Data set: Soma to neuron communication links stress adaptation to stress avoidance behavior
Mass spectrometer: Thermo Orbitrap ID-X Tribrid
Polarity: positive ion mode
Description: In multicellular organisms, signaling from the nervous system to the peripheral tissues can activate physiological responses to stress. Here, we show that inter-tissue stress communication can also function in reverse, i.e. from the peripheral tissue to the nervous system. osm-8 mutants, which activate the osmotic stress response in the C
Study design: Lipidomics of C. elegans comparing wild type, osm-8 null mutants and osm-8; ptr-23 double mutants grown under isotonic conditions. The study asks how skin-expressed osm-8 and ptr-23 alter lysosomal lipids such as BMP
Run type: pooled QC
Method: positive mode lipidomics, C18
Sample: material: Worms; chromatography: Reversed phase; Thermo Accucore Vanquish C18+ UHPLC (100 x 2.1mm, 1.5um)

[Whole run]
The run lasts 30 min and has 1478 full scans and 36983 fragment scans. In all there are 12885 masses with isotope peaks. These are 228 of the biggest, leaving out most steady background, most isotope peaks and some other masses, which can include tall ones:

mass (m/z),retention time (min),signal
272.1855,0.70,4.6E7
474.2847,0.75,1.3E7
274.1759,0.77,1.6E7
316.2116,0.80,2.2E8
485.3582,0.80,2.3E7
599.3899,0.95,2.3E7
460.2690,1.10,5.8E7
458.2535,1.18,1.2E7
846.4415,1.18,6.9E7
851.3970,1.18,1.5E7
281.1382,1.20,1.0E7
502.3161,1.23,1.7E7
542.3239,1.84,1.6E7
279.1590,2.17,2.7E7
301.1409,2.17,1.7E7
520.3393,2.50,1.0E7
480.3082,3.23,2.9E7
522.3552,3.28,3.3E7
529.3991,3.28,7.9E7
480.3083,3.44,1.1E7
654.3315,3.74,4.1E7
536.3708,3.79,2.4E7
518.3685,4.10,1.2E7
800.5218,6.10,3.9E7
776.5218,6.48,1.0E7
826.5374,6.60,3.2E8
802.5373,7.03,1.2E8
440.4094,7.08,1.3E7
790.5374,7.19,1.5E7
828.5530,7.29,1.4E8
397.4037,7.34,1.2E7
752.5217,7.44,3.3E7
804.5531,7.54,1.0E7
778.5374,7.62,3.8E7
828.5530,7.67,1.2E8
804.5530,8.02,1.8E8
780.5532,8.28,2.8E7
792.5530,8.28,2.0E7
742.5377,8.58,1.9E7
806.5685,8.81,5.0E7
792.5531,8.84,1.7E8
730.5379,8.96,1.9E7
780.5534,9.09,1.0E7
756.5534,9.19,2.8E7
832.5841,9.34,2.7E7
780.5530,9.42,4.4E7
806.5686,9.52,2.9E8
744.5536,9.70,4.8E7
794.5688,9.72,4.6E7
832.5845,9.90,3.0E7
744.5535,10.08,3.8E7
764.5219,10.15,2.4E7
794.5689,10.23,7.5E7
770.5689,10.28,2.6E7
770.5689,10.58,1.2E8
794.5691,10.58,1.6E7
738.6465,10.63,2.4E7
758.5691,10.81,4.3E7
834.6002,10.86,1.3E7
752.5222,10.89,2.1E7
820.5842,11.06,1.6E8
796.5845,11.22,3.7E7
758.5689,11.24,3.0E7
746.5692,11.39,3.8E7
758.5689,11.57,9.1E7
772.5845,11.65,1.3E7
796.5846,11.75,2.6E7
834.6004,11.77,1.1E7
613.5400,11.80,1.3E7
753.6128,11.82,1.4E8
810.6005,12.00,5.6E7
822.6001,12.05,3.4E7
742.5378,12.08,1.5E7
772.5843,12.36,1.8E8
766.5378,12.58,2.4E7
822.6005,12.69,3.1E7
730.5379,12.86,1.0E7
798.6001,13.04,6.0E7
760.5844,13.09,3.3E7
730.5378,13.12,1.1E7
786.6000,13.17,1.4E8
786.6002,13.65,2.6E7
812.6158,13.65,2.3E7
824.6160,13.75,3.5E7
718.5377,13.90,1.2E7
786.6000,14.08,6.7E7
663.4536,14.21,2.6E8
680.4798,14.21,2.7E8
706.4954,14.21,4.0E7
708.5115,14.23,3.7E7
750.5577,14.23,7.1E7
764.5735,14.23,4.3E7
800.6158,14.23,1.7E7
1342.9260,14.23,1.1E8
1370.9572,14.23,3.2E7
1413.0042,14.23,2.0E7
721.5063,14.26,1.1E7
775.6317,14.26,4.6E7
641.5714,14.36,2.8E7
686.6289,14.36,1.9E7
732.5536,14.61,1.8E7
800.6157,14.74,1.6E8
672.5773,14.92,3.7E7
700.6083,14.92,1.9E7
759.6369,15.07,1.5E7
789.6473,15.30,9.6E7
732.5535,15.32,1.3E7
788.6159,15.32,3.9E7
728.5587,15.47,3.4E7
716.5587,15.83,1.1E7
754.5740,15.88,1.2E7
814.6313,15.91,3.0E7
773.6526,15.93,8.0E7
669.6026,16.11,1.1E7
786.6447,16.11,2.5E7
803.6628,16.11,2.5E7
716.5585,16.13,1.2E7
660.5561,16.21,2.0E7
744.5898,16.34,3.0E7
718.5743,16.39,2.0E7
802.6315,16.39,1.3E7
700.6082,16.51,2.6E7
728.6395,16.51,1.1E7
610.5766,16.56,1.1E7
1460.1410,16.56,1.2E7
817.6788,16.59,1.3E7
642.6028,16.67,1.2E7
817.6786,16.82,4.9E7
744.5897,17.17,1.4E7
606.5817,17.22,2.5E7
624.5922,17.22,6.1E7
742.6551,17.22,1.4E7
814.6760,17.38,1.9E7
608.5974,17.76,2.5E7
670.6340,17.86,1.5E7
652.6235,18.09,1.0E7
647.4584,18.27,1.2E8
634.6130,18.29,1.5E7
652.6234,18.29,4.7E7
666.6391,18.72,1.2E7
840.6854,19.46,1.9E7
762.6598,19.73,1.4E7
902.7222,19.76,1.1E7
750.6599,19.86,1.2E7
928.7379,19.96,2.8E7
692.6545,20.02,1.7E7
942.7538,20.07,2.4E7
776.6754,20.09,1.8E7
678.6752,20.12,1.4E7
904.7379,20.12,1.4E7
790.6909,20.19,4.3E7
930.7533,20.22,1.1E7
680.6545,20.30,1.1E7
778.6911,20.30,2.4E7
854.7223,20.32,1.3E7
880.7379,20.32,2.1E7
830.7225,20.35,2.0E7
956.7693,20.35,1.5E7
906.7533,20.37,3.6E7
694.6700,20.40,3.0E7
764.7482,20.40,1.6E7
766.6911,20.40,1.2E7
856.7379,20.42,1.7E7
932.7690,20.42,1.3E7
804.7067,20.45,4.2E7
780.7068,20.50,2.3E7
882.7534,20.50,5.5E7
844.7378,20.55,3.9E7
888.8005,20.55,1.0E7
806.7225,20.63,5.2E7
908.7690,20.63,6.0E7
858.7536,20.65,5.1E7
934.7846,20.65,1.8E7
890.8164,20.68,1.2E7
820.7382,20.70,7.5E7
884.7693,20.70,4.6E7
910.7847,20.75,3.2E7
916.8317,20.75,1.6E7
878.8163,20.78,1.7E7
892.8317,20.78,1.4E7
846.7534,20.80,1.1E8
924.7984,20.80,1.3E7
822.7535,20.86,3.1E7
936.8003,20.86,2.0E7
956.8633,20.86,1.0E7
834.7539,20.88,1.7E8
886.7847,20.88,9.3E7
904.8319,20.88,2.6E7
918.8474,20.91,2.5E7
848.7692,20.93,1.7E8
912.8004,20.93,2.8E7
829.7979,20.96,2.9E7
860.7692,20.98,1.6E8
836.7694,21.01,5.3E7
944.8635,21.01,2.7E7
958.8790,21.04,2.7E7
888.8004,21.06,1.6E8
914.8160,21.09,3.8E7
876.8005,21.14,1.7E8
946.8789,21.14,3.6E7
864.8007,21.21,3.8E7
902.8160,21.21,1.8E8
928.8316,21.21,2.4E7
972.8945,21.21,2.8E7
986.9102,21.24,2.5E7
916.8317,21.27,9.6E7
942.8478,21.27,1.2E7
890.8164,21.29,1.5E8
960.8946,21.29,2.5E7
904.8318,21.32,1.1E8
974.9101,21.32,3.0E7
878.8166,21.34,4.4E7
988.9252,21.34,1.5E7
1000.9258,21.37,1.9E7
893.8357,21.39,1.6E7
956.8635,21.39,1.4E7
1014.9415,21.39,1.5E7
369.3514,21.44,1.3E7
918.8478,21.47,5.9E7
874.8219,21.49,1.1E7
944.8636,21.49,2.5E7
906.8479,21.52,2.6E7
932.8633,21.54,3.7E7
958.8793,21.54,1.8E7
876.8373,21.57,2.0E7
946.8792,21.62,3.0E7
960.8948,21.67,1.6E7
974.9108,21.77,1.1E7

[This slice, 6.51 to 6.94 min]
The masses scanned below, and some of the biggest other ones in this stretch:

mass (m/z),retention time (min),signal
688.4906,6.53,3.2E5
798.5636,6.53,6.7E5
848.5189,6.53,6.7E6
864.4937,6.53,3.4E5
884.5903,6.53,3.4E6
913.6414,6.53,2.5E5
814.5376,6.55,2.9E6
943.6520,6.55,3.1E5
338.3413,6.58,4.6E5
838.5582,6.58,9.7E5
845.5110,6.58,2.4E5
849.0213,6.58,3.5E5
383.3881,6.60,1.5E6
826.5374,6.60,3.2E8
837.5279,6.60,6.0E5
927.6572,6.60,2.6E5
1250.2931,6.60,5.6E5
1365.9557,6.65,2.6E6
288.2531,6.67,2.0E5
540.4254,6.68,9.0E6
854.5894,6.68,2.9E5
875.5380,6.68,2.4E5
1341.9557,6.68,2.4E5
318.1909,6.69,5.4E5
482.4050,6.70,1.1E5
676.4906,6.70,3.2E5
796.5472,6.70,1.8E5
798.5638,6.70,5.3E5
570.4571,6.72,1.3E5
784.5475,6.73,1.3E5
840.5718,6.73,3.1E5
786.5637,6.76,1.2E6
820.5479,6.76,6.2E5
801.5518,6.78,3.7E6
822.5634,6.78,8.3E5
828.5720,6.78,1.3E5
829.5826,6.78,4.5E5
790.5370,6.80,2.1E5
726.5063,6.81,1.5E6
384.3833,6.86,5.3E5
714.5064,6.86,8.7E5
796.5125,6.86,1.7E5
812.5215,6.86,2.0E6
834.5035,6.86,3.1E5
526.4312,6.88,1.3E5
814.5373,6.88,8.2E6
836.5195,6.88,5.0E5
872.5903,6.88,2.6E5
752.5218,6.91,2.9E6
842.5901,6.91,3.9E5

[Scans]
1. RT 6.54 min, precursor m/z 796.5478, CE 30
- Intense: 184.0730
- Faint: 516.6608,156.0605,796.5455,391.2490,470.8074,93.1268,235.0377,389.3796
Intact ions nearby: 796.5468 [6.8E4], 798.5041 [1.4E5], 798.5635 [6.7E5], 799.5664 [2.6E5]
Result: Ion formula probably C42H80NNaO9P+. Estimated probability 0.78. Class: Glycerophospholipids. This ion alone may not settle the call.

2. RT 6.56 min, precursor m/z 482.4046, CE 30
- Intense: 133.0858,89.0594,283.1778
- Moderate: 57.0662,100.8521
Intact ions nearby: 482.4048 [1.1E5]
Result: C25H56NO7+; most likely C25H52O7 as [M+NH4]+. No structure assigned. Estimated probability 0.92. Class: Organooxygen compounds. A better scan would help confirm this.

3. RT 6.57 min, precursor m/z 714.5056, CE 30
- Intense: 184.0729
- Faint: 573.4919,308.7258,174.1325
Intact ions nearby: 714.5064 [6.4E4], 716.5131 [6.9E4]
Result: Ion formula probably C39H73NO8P+. Estimated probability 0.72.
Fragment ions:
- 184.0729 C5H15NO4P+

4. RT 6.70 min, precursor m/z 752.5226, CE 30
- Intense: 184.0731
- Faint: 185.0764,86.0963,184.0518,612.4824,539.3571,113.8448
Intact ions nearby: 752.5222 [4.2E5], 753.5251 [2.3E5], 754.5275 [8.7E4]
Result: Level 3: PC 34:5 | C42H74NO8P | [M+H]+. Sum composition; the individual chains are not resolved.
Fragment ions:
- 86.0963 C5H12N+
- 184.0731 C5H15NO4P+

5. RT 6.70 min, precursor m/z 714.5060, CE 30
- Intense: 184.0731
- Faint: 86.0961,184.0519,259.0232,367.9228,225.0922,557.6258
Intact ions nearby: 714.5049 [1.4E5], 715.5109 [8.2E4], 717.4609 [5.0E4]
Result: Ion formula C39H73NO8P+; adduct and structure open. Estimated probability 0.97. Class: Glycerophospholipids.
Fragment ions:
- 184.0731 C5H15NO4P+

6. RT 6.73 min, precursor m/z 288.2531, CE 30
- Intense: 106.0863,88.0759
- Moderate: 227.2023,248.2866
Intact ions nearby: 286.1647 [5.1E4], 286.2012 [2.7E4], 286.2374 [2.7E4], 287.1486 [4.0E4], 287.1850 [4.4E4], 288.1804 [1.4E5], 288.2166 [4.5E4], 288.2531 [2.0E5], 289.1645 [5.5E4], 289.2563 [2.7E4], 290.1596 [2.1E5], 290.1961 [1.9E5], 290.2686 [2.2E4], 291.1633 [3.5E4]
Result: Lauryl diethanolamide, CCCCCCCCCCCC(=O)N(CCO)CCO or a close isomer (C16H33NO3, [M+H]+). Estimated probability 0.98. Class: Fatty Acyls.
Candidates for C16H33NO3 [M+H]+, with the chance of each:
- Lauryl diethanolamide, CCCCCCCCCCCC(=O)N(CCO)CCO: 16%
- none of these: 84%
Fragment ions:
- 88.0759 C4H10NO+
- 106.0863 C4H12NO2+

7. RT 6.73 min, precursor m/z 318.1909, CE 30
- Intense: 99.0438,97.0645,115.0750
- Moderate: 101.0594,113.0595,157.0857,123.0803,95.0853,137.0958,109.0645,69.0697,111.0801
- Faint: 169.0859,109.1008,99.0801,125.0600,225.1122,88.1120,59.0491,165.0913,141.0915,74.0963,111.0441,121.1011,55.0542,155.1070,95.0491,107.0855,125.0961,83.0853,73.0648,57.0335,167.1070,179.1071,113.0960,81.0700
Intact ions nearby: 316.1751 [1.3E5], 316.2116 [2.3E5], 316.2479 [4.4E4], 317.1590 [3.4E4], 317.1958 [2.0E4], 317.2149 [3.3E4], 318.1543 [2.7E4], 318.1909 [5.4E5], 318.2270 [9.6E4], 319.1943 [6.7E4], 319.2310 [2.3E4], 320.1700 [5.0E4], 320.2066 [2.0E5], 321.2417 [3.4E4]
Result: Ion formula C15H28NO6+; adduct and structure open. Estimated probability 0.94.
Fragment ions:
- 55.0542 C4H7+
- 57.0335 C3H5O+
- 59.0491 C3H7O+
- 69.0697 C5H9+
- 73.0648 C4H9O+
- 81.0700 C6H9+
- 83.0853 C6H11+
- 95.0491 C6H7O+
- 95.0853 C7H11+
- 97.0645 C6H9O+
- 99.0438 C5H7O2+
- 99.0801 C6H11O+
- 101.0594 C5H9O2+
- 107.0855 C8H11+
- 109.0645 C7H9O+
- 109.1008 C8H13+
- 111.0441 C6H7O2+
- 111.0801 C7H11O+
- 113.0595 C6H9O2+
- 113.0960 C7H13O+
- 115.0750 C6H11O2+
- 121.1011 C9H13+
- 123.0803 C8H11O+
- 125.0600 C7H9O2+
- 125.0961 C8H13O+
- 137.0958 C9H13O+
- 141.0915 C8H13O2+
- 155.1070 C9H15O2+
- 157.0857 C8H13O3+
- 165.0913 C10H13O2+
- 167.1070 C10H15O2+
- 169.0859 C9H13O3+
- 225.1122 C12H17O4+

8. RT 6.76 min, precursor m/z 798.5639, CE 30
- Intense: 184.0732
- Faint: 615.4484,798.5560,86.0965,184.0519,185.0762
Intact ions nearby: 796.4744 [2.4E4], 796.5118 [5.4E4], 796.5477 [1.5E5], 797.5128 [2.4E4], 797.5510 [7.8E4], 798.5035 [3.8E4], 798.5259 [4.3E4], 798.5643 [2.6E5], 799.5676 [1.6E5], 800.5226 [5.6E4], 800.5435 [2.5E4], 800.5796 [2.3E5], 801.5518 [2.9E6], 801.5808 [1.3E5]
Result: [M+H]+ of PC 36:4;O, C44H80NO9P. Estimated probability 0.98.
Fragment ions:
- 184.0732 C5H15NO4P+
- 798.5560 C44H81NO9P+ precursor

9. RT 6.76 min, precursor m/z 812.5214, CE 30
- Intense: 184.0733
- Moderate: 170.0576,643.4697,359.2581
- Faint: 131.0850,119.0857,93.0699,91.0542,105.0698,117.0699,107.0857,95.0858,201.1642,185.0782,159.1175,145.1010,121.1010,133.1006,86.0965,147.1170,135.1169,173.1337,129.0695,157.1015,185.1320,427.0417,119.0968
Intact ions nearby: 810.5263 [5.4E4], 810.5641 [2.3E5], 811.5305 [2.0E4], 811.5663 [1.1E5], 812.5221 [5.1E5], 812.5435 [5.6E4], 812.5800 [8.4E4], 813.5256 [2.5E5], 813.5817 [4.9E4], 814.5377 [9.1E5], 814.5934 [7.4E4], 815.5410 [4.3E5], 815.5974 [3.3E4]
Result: Ion formula C47H75NO8P+; adduct and structure open. Estimated probability 1.00. Class: Glycerophospholipids.
Fragment ions:
- 86.0965 C5H12N+
- 91.0542 C7H7+
- 93.0699 C7H9+
- 95.0858 C7H11+
- 105.0698 C8H9+
- 107.0857 C8H11+
- 117.0699 C9H9+
- 119.0857 C9H11+
- 121.1010 C9H13+
- 131.0850 C10H11+
- 133.1006 C10H13+
- 145.1010 C11H13+
- 147.1170 C11H15+
- 170.0576 C4H13NO4P+
- 184.0733 C5H15NO4P+
- 201.1642 C15H21+
- 359.2581 C23H35O3+

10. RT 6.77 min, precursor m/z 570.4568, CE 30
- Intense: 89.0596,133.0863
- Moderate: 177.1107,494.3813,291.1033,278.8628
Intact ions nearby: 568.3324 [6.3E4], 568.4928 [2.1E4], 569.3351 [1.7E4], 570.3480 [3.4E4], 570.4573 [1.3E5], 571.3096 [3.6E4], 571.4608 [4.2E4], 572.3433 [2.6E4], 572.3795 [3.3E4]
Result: C29H64NO9+; most likely C29H60O9 as [M+NH4]+. No structure assigned. Estimated probability 0.92. Class: Organooxygen compounds.
Candidates for C29H60O9 [M+NH4]+, with the chance of each:
- CCCCCCCCCCCC(C)OCCOCCOCCOCCOCCOCCOCCOCCO: 26%
- CCCCCCCCCCCCCOCCOCCOCCOCCOCCOCCOCCOCCO: 14%
- CCCCCCCCCCC(CC)OCCOCCOCCOCCOCCOCCOCCOCCO (in silico): 4%
- CCCCCCC(CCCCCC)OCCOCCOCCOCCOCCOCCOCCOCCO (in silico): 3%
- none of these: 53%
Fragment ions:
- 89.0596 C4H9O2+
- 133.0863 C6H13O3+

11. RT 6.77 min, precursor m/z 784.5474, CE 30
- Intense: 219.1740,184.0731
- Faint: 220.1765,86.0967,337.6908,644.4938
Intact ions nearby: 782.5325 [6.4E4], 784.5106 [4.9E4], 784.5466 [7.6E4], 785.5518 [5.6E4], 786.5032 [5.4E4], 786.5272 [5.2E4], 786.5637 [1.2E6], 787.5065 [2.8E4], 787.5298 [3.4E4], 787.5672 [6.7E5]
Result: Ion formula probably C43H79NO9P+.
Fragment ions:
- 86.0967 C5H12N+
- 184.0731 C5H15NO4P+
- 219.1740 C15H23O+

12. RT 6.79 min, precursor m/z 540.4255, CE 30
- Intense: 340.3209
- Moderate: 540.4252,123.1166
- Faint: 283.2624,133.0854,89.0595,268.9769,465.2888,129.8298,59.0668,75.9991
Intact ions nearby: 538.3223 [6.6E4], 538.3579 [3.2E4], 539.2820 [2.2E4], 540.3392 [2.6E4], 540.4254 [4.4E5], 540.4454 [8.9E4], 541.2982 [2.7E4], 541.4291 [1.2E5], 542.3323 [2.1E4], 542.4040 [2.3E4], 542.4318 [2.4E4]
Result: Ion formula C31H58NO6+; adduct and structure open. Estimated probability 0.99. Class: Fatty Acyls.
Fragment ions:
- 123.1166 C9H15+
- 283.2624 C18H35O2+
- 340.3209 C21H42NO2+
- 540.4252 C31H58NO6+ precursor

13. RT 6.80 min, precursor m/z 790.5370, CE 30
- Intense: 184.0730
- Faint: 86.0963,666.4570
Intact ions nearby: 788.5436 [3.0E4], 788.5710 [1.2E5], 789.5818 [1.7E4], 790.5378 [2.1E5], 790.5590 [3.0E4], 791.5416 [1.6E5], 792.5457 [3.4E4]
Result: Ion formula C45H77NO8P+; adduct and structure open. Estimated probability 1.00. Class: Glycerophospholipids.
Fragment ions:
- 86.0963 C5H12N+
- 184.0730 C5H15NO4P+

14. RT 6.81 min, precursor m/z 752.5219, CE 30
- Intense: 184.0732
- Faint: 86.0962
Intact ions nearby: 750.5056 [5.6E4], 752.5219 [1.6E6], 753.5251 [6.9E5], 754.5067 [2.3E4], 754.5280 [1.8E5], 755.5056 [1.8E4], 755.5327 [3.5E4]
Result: C42H75NO8P+; most likely C42H74NO8P as [M+H]+. No structure assigned. Estimated probability 0.99. Class: Glycerophospholipids.
Fragment ions:
- 184.0732 C5H15NO4P+

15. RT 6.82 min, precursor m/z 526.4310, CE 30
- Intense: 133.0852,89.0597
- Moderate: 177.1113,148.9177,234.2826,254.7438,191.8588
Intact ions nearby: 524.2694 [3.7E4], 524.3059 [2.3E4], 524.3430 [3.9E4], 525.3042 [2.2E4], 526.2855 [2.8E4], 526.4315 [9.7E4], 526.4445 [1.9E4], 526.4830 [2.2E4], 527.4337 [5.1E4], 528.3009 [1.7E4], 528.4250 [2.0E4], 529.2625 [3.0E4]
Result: C27H60NO8+; most likely C27H56O8 as [M+NH4]+. No structure assigned. Estimated probability 0.92. Class: Organooxygen compounds.
Candidates for C27H56O8 [M+NH4]+, with the chance of each:
- CCCCCCCCCCCCCOCCOCCOCCOCCOCCOCCOCCO: 19%
- CCCCCCCCCCCC(C)OCCOCCOCCOCCOCCOCCOCCO (in silico): 10%
- none of these: 71%

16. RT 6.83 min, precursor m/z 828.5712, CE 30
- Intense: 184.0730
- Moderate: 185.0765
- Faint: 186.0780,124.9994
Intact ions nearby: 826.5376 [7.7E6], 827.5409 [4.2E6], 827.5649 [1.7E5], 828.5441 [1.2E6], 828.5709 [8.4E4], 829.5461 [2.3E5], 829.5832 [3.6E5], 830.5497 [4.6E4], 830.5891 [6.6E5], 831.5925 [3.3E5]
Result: Ion formula probably C45H83NO10P+. Estimated probability 0.53. The spectrum may be mixed.
Fragment ions:
- 184.0730 C5H15NO4P+

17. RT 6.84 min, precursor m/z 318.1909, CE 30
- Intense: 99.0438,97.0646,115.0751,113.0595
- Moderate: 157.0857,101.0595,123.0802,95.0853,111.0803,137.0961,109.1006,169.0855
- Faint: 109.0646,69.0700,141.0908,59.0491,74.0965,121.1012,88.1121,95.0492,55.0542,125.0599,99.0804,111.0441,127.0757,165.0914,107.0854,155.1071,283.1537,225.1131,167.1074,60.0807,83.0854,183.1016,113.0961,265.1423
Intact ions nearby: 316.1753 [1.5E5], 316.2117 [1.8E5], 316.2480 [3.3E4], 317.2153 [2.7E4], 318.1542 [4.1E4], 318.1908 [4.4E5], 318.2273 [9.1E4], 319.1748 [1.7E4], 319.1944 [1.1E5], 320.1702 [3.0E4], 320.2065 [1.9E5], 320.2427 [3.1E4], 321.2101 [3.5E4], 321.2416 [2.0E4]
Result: Ion formula C15H28NO6+; adduct and structure open. Estimated probability 0.98.
Fragment ions:
- 55.0542 C4H7+
- 59.0491 C3H7O+
- 69.0700 C5H9+
- 83.0854 C6H11+
- 95.0492 C6H7O+
- 95.0853 C7H11+
- 97.0646 C6H9O+
- 99.0438 C5H7O2+
- 99.0804 C6H11O+
- 101.0595 C5H9O2+
- 107.0854 C8H11+
- 109.0646 C7H9O+
- 109.1006 C8H13+
- 111.0441 C6H7O2+
- 111.0803 C7H11O+
- 113.0595 C6H9O2+
- 113.0961 C7H13O+
- 115.0751 C6H11O2+
- 121.1012 C9H13+
- 123.0802 C8H11O+
- 125.0599 C7H9O2+
- 127.0757 C7H11O2+
- 137.0961 C9H13O+
- 141.0908 C8H13O2+
- 155.1071 C9H15O2+
- 157.0857 C8H13O3+
- 165.0914 C10H13O2+
- 169.0855 C9H13O3+
- 183.1016 C10H15O3+
- 265.1423 C15H21O4+ (loss of 2 H2O + NH3)
- 283.1537 C15H23O5+ (loss of H2O + NH3)

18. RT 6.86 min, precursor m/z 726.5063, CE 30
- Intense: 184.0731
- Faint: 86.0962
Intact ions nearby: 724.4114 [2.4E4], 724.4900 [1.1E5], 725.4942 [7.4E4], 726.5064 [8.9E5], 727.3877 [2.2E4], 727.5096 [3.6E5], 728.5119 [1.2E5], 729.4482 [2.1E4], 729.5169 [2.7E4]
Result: C40H73NO8P+; most likely C40H72NO8P as [M+H]+. No structure assigned. Estimated probability 0.95. Class: Glycerophospholipids.
Fragment ions:
- 184.0731 C5H15NO4P+

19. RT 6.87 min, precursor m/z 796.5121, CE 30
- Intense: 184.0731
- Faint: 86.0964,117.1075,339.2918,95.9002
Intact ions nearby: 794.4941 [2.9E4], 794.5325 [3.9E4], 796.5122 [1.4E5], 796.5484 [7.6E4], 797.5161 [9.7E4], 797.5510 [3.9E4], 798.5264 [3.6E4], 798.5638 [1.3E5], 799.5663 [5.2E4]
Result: Ion formula C43H75NO10P+; adduct and structure open. Estimated probability 0.98. Class: Glycerophospholipids.
Candidates for C43H75NO10P [M]+, with the chance of each:
- CCCc1cc(C)c(CCCCCCCCC(=O)OCC(COP(=O)(O)OCC[N+](C)(C)C)OC(=O)CCCCCCCCc2oc(CCC)c(C)c2C)o1 (in silico): 6%
- CCCc1cc(C)c(CCCCCCCCC(=O)OC(COC(=O)CCCCCCCCc2oc(CCC)c(C)c2C)COP(=O)(O)OCC[N+](C)(C)C)o1 (in silico): 5%
- none of these: 89%
Fragment ions:
- 86.0964 C5H12N+
- 184.0731 C5H15NO4P+

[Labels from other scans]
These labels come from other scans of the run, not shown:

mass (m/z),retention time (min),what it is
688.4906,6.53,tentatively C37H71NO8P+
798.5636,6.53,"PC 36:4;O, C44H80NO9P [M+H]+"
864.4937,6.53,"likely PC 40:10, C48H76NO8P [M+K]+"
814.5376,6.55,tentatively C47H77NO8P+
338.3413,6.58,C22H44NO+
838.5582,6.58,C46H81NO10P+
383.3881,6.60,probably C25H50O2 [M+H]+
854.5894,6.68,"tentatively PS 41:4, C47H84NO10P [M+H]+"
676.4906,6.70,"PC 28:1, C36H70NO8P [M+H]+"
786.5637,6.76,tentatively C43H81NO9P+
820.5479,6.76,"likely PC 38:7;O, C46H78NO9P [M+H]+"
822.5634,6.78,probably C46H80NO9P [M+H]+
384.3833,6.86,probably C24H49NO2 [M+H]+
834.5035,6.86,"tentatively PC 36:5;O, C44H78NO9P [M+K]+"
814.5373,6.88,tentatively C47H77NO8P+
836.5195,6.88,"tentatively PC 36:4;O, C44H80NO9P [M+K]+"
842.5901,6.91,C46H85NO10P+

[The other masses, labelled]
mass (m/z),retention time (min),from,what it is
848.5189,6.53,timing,probably [M+Na]+ of the molecule that gives 864.4937 (likely PC 40:10)
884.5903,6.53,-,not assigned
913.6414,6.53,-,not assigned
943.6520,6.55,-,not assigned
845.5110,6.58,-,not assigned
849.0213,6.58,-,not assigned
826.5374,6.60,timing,probably [M+H]+ of the molecule that gives 864.4937 (likely PC 40:10)
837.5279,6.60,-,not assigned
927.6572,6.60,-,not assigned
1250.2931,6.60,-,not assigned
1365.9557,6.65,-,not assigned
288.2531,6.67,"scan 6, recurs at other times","Lauryl diethanolamide or an isomer, C16H33NO3 [M+H]+, usually a lab contaminant (perhaps background, or a peak's tail)"
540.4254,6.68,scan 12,C31H58NO6+
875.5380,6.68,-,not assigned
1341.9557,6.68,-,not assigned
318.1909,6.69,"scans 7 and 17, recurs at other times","C15H28NO6+ (perhaps background, or a peak's tail)"
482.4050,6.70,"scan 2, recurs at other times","probably C25H52O7 [M+NH4]+ (perhaps background, or a peak's tail)"
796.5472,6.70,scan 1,tentatively C42H80NNaO9P+
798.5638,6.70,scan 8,"PC 36:4;O, C44H80NO9P [M+H]+"
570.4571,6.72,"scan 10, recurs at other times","probably C29H60O9 [M+NH4]+ (perhaps background, or a peak's tail)"
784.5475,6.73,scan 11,tentatively C43H79NO9P+
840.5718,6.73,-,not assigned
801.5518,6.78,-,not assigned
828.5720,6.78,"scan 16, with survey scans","probably an isotope peak of 827.5647, and not the ion that its scan alone suggests"
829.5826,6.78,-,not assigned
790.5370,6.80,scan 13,C45H77NO8P+
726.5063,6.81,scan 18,probably C40H72NO8P [M+H]+
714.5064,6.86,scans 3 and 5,tentatively C39H73NO8P+
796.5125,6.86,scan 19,C43H75NO10P+
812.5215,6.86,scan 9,C47H75NO8P+
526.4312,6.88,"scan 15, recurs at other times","probably C27H56O8 [M+NH4]+ (perhaps background, or a peak's tail)"
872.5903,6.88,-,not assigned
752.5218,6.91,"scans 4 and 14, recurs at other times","PC 34:5, C42H74NO8P [M+H]+ (perhaps background, or a peak's tail)"

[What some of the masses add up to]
- At 6.53 min, 3 masses probably come from one molecule, likely PC 40:10 (C48H76NO8P): 864.4937 [M+K]+, 826.5374 [M+H]+ and 848.5189 [M+Na]+.